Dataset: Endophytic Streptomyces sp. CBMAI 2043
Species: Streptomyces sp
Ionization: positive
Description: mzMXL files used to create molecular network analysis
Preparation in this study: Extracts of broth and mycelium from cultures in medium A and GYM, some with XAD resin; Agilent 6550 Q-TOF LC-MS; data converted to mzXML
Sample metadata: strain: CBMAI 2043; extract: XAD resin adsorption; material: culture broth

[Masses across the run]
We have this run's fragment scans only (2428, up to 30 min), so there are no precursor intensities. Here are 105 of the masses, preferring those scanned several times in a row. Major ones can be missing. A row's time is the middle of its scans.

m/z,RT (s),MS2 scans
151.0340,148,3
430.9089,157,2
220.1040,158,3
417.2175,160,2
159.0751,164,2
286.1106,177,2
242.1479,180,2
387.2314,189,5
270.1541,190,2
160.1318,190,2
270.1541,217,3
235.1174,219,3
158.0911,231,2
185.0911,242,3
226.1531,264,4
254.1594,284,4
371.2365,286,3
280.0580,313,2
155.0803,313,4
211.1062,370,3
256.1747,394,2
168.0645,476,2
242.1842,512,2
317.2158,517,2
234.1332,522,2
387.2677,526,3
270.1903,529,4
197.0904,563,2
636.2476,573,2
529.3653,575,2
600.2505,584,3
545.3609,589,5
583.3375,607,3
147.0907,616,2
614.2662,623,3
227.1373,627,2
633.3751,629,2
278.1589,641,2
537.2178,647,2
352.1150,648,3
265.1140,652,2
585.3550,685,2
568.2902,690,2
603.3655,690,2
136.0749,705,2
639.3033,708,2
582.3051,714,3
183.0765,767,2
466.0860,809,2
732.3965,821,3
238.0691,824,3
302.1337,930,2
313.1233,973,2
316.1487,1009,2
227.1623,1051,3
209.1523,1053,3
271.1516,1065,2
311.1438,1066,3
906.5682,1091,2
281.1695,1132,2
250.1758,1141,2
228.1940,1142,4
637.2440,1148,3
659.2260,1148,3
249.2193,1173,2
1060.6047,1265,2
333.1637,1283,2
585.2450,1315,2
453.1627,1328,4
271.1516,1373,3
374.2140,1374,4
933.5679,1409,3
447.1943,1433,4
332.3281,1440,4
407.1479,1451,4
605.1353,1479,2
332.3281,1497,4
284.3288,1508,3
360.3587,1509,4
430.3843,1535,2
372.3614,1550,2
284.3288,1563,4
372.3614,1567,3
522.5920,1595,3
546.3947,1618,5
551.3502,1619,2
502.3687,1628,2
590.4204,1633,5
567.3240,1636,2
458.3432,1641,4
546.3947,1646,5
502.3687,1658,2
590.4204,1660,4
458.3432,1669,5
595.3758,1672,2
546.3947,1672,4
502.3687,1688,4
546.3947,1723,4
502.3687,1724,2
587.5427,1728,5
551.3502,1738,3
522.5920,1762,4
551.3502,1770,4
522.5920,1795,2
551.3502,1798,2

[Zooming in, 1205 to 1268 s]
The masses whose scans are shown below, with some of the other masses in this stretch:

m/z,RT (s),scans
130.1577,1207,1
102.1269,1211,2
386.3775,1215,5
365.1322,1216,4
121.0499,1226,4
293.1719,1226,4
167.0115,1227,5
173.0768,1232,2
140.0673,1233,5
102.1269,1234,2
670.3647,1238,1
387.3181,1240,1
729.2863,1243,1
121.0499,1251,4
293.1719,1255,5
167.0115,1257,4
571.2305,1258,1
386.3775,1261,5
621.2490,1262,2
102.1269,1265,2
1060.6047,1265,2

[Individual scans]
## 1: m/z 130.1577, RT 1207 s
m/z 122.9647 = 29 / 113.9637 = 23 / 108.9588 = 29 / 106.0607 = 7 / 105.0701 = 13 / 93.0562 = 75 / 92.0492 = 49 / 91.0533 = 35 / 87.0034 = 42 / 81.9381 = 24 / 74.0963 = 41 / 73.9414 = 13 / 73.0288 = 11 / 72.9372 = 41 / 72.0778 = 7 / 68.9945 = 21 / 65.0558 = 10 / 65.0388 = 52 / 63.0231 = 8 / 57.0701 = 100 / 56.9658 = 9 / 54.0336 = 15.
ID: Ion formula probably C8H20N+. This scan alone may not settle the call. Much of the strong signal is not assigned to this ion.

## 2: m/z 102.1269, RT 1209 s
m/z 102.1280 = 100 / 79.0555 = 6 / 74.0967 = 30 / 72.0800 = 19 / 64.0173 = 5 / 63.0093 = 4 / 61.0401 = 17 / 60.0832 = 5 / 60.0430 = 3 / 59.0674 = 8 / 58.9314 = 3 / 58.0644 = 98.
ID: [M+H]+ of C6H15N, probably Triethylamine, CCN(CC)CC. Estimated probability 0.74. Likely class: Organonitrogen compounds. This scan alone may not settle the call.
Peaks:
  58.0644: C3H8N+ loss of C3H8
  72.0800: C4H10N+ loss of C2H6
  74.0967: C4H12N+ loss of C2H4
  102.1280: C6H16N+ precursor
Ranked candidates for C6H15N [M+H]+:
  74% Triethylamine, CCN(CC)CC
  26% something else

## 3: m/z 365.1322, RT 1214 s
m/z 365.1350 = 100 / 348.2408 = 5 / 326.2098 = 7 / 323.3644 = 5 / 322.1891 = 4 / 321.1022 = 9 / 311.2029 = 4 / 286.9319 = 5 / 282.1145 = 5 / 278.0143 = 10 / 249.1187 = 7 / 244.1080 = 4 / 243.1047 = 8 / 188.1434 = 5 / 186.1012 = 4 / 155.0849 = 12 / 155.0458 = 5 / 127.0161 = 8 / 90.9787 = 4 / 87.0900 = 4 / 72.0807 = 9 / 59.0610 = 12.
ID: Ion formula probably C20H22NaO5+. This scan alone may not settle the call.

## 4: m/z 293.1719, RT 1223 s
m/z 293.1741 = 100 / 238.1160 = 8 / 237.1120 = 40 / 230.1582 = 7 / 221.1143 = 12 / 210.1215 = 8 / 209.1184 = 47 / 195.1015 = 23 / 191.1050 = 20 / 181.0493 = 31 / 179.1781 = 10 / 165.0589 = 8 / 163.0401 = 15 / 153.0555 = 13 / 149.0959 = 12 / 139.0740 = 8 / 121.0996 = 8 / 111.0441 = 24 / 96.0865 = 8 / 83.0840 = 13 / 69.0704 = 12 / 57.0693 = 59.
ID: Composition C17H25O4+; not identified further. This scan alone may not settle the call. Estimated probability 0.95.
Peaks:
  57.0693: C4H9+
  69.0704: C5H9+
  111.0441: C6H7O2+
  149.0959: C10H13O+
  153.0555: C8H9O3+
  163.0401: C9H7O3+
  181.0493: C9H9O4+
  195.1015: C11H15O3+ loss of C6H10O
  209.1184: C12H17O3+ loss of C5H8O
  237.1120: C13H17O4+ loss of C4H8
  293.1741: C17H25O4+ precursor

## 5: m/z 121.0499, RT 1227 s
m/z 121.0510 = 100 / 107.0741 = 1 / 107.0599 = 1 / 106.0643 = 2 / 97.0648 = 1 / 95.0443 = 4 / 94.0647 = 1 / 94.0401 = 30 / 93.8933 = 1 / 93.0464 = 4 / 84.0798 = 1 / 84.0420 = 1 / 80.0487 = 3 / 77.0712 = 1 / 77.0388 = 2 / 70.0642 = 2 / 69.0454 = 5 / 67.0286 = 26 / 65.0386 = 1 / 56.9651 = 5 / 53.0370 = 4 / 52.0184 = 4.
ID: Tentatively Purine, c1ncc2nc[nH]c2n1 (C5H4N4, [M+H]+). Estimated probability 0.68.
Peaks:
  52.0184: C3H2N+ loss of C2H3N3
  67.0286: C3H3N2+ loss of C2H2N2
  94.0401: C4H4N3+ loss of HCN
  121.0510: C5H5N4+ precursor
Ranked candidates for C5H4N4 [M+H]+:
  68% Purine, c1ncc2nc[nH]c2n1
  3% 2,4,7,8-tetrazabicyclo[4.2.1]nona-1(8),2,4,6(9)-tetraene, C1=NC=Nc2cc1[nH]n2
  29% something else

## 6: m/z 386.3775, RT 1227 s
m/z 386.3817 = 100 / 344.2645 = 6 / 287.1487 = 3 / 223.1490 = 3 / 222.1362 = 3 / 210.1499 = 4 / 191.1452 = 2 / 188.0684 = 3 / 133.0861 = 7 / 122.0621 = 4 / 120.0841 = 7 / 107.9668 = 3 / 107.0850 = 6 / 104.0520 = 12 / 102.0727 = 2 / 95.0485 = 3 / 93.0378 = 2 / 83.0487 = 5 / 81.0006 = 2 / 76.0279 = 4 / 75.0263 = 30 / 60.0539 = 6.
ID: Fragments with one fitting formula: 133.0861 C6H13O3+, 107.0850 C8H11+. Often a marker: 133.0861 (polyethylene glycol unit); isomers are possible. Formula: undetermined. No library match.

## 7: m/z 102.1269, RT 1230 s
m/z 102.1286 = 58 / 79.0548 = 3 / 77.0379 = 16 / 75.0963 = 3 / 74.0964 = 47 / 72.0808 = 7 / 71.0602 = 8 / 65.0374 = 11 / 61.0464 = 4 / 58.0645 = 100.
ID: Tentatively Triethylamine, CCN(CC)CC (C6H15N, [M+H]+). Estimated probability 0.62. Likely class: Organonitrogen compounds.
Peaks:
  58.0645: C3H8N+ loss of C3H8
  72.0808: C4H10N+ loss of C2H6
  74.0964: C4H12N+ loss of C2H4
  102.1286: C6H16N+ precursor
Ranked candidates for C6H15N [M+H]+:
  62% Triethylamine, CCN(CC)CC
  38% something else

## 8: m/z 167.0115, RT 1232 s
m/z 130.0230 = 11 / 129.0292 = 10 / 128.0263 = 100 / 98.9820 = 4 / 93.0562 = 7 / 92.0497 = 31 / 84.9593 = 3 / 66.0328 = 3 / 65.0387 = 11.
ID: Fragments with one fitting formula: 92.0497 C6H6N+. Formula: undetermined. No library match.

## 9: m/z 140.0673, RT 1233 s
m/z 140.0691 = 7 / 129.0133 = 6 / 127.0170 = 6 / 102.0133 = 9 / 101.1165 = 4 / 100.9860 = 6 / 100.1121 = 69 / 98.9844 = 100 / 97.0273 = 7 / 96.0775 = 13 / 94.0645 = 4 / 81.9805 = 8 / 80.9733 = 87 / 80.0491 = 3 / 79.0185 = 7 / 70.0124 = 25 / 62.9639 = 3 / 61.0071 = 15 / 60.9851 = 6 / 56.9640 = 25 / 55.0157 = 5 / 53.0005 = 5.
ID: Formula: undetermined. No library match.

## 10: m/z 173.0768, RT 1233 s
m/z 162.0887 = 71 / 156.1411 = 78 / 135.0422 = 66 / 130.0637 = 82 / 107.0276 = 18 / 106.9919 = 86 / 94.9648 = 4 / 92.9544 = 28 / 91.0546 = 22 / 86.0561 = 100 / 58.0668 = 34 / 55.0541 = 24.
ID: Formula: undetermined. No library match.

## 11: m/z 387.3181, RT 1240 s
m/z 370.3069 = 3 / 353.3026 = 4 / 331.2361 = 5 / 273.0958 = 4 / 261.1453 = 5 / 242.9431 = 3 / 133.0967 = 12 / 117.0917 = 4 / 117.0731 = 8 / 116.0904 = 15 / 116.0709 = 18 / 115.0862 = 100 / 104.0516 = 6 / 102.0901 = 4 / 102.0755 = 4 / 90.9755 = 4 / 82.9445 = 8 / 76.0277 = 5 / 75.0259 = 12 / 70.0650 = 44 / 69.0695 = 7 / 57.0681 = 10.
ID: C21H43N2O4+; most likely C21H42N2O4 as [M+H]+. No structure assigned. Estimated probability 0.85. Likely class: Carboxylic acids and derivatives.
Peaks:
  69.0695: C5H9+
  70.0650: C4H8N+
  115.0862: C5H11N2O+
  116.0709: C5H10NO2+
  133.0967: C5H13N2O2+

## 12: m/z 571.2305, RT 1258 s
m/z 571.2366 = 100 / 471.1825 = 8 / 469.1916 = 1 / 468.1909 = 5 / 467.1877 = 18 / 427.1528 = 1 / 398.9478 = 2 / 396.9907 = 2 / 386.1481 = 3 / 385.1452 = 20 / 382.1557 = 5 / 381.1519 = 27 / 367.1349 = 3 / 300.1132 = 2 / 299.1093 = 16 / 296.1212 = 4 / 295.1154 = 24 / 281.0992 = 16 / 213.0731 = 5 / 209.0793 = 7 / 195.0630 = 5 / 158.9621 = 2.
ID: C25H40NaO13+; most likely C25H40O13 as [M+Na]+. No structure assigned. Estimated probability 0.96. Likely class: Carboxylic acids and derivatives.
Peaks:
  195.0630: C8H12NaO4+
  209.0793: C9H14NaO4+
  213.0731: C8H14NaO5+
  281.0992: C12H18NaO6+
  295.1154: C13H20NaO6+
  299.1093: C12H20NaO7+
  367.1349: C16H24NaO8+
  381.1519: C17H26NaO8+
  385.1452: C16H26NaO9+
  467.1877: C21H32NaO10+
  471.1825: C20H32NaO11+
  571.2366: C25H40NaO13+ precursor
Ranked candidates for C25H40O13 [M+Na]+:
  18% COC(=O)CC(C)OC(=O)CC(C)OC(=O)CC(C)OC(=O)CC(C)OC(=O)CC(C)OC(=O)CC(C)O (in silico)
  4% CCC(O)C(=O)OC(CC)C(=O)OC(CC)C(=O)OC(CC)C(=O)OC(CC)C(=O)OC(CC)C(=O)OC
  78% something else

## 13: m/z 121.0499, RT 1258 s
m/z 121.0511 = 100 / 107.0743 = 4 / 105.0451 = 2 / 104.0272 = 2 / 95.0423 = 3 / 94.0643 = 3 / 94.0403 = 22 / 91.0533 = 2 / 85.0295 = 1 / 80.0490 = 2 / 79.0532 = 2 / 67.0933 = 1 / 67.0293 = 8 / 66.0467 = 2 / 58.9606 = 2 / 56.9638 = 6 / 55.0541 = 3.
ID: [M+H]+ of C5H4N4, probably Purine, c1ncc2nc[nH]c2n1. This scan alone may not settle the call. Estimated probability 0.80.
Peaks:
  67.0293: C3H3N2+ loss of C2H2N2
  94.0403: C4H4N3+ loss of HCN
  121.0511: C5H5N4+ precursor
Ranked candidates for C5H4N4 [M+H]+:
  80% Purine, c1ncc2nc[nH]c2n1
  20% something else

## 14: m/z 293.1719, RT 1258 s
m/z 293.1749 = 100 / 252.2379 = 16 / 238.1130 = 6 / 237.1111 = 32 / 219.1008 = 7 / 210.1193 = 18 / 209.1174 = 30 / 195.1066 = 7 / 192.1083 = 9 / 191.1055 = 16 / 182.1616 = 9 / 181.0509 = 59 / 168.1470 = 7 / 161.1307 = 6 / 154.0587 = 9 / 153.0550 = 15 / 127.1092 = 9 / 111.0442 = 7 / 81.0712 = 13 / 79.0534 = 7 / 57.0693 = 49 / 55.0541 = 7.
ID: Ion formula probably C17H25O4+.

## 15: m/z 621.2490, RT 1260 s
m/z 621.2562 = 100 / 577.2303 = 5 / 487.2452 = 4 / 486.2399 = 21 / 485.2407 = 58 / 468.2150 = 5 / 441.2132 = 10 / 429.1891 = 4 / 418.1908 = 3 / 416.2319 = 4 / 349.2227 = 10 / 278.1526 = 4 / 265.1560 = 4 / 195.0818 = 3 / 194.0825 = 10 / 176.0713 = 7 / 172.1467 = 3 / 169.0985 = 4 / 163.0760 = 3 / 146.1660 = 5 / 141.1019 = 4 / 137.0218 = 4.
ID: [M+H]+ of C32H36N4O9, probably Parabactin, CC1OC(c2ccccc2O)=NC1C(=O)N(CCCCNC(=O)c1cccc(O)c1O)CCCNC(=O)c1cccc(O)c1O. Estimated probability 0.71. Likely class: Benzene and substituted derivatives.
Peaks:
  141.1019: C7H13N2O+
  146.1660: C7H20N3+
  163.0760: C10H11O2+
  176.0713: C10H10NO2+ (*C1N=C(c2ccccc2O)OC1C)
  265.1560: C14H21N2O3+
  416.2319: C26H30N3O2+
  485.2407: C25H33N4O6+
  486.2399: C29H32N3O4+
  577.2303: C30H33N4O8+ loss of C2H4O
  621.2562: C32H37N4O9+ precursor
Ranked candidates for C32H36N4O9 [M+H]+:
  71% Parabactin, CC1OC(c2ccccc2O)=NC1C(=O)N(CCCCNC(=O)c1cccc(O)c1O)CCCNC(=O)c1cccc(O)c1O
  29% something else

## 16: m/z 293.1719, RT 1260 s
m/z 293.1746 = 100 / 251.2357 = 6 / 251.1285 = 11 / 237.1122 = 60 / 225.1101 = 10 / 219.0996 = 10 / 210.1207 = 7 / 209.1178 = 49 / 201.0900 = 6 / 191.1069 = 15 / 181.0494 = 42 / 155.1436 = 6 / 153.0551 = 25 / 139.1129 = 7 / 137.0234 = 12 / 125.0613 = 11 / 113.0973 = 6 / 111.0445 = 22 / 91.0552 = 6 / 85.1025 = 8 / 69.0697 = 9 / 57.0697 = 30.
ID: C17H25O4+; most likely C17H24O4 as [M+H]+. No structure assigned. This scan alone may not settle the call. Estimated probability 0.76.
Peaks:
  57.0697: C4H9+
  69.0697: C5H9+
  91.0552: C7H7+
  111.0445: C6H7O2+
  137.0234: C7H5O3+
  153.0551: C8H9O3+
  155.1436: C10H19O+
  181.0494: C9H9O4+
  191.1069: C12H15O2+
  209.1178: C12H17O3+ loss of C5H8O
  237.1122: C13H17O4+ loss of C4H8
  251.1285: C14H19O4+ loss of C3H6
  293.1746: C17H25O4+ precursor

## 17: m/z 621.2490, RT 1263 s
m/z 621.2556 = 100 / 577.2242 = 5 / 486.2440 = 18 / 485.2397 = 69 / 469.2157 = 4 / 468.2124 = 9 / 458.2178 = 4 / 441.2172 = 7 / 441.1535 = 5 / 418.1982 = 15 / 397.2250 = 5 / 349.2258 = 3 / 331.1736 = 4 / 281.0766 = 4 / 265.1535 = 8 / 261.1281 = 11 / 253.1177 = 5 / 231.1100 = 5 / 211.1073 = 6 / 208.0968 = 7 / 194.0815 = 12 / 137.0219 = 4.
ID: C32H37N4O9+; most likely C32H36N4O9 as [M+H]+. No structure assigned. Estimated probability 0.80. Likely class: Benzene and substituted derivatives.
Peaks:
  194.0815: C10H12NO3+
  208.0968: C11H14NO3+
  211.1073: C10H15N2O3+
  253.1177: C12H17N2O4+
  261.1281: C19H17O+
  265.1535: C14H21N2O3+
  281.0766: C12H13N2O6+
  418.1982: C21H28N3O6+
  441.1535: C24H25O8+
  441.2172: C28H29N2O3+
  458.2178: C25H32NO7+
  468.2124: C25H30N3O6+
  485.2397: C25H33N4O6+
  621.2556: C32H37N4O9+ precursor
Ranked candidates for C32H36N4O9 [M+H]+:
  48% Parabactin, CC1OC(c2ccccc2O)=NC1C(=O)N(CCCCNC(=O)c1cccc(O)c1O)CCCNC(=O)c1cccc(O)c1O
  52% something else

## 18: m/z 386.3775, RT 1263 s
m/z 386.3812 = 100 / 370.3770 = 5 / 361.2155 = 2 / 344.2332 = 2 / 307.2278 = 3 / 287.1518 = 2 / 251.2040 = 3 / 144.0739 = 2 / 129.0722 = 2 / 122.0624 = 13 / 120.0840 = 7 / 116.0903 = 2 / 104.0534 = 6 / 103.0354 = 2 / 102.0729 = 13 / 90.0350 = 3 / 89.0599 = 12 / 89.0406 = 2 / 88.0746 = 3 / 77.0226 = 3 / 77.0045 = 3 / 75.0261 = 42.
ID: Fragments with one fitting formula: 89.0599 C4H9O2+, 77.0226 C2H5O3+. Often a marker: 89.0599 (polyethylene glycol unit); isomers are possible. Formula: undetermined. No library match.

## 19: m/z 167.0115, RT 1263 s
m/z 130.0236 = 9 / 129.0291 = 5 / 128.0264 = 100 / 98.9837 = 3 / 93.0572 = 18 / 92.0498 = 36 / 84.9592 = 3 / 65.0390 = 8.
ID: Fragments with one fitting formula: 92.0498 C6H6N+. Formula: undetermined. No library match.

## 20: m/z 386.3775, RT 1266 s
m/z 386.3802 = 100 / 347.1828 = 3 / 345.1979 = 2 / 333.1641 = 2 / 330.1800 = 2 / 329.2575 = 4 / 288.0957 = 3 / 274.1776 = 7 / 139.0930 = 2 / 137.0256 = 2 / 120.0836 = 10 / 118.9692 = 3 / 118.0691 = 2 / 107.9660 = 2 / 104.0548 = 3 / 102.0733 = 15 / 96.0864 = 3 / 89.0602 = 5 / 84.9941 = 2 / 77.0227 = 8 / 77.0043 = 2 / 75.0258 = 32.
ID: Fragments with one fitting formula: 89.0602 C4H9O2+, 77.0227 C2H5O3+. Often a marker: 89.0602 (polyethylene glycol unit); isomers are possible. Formula: undetermined. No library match.

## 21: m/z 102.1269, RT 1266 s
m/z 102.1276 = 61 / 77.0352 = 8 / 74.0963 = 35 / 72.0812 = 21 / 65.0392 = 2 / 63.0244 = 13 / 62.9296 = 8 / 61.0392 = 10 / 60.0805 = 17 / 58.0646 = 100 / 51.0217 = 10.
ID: Tentatively Triethylamine, CCN(CC)CC (C6H15N, [M+H]+). Estimated probability 0.62. Likely class: Organonitrogen compounds.
Peaks:
  58.0646: C3H8N+ loss of C3H8
  60.0805: C3H10N+ loss of C3H6
  72.0812: C4H10N+ loss of C2H6
  74.0963: C4H12N+ loss of C2H4
  102.1276: C6H16N+ precursor
Ranked candidates for C6H15N [M+H]+:
  62% Triethylamine, CCN(CC)CC
  38% something else

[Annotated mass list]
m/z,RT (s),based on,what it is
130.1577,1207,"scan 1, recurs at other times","tentatively C8H20N+ (the spectrum may be mixed) (perhaps background, or a peak's tail)"
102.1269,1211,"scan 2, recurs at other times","likely Triethylamine, C6H15N [M+H]+, usually a lab contaminant (perhaps background, or a peak's tail)"
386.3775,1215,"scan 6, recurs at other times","no label (perhaps background, or a peak's tail)"
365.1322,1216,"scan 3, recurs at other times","tentatively C20H22NaO5+ (perhaps background, or a peak's tail)"
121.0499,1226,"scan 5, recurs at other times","tentatively Purine, C5H4N4 [M+H]+ (perhaps background, or a peak's tail)"
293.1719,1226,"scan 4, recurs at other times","probably C17H25O4+ (perhaps background, or a peak's tail)"
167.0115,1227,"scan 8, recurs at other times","no label (perhaps background, or a peak's tail)"
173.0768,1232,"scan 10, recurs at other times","no label (perhaps background, or a peak's tail)"
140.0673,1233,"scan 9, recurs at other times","no label (perhaps background, or a peak's tail)"
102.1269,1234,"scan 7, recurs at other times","tentatively Triethylamine, C6H15N [M+H]+, usually a lab contaminant (perhaps background, or a peak's tail)"
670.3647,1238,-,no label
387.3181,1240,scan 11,probably C21H42N2O4 [M+H]+
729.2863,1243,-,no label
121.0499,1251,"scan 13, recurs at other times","likely Purine, C5H4N4 [M+H]+ (perhaps background, or a peak's tail)"
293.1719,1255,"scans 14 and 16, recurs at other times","probably C17H24O4 [M+H]+ (perhaps background, or a peak's tail)"
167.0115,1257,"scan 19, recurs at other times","no label (perhaps background, or a peak's tail)"
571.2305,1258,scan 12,probably C25H40O13 [M+Na]+
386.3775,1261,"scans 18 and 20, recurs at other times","no label (perhaps background, or a peak's tail)"
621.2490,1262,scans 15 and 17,"likely Parabactin, C32H36N4O9 [M+H]+"
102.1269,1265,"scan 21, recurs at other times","tentatively Triethylamine, C6H15N [M+H]+, usually a lab contaminant (perhaps background, or a peak's tail)"
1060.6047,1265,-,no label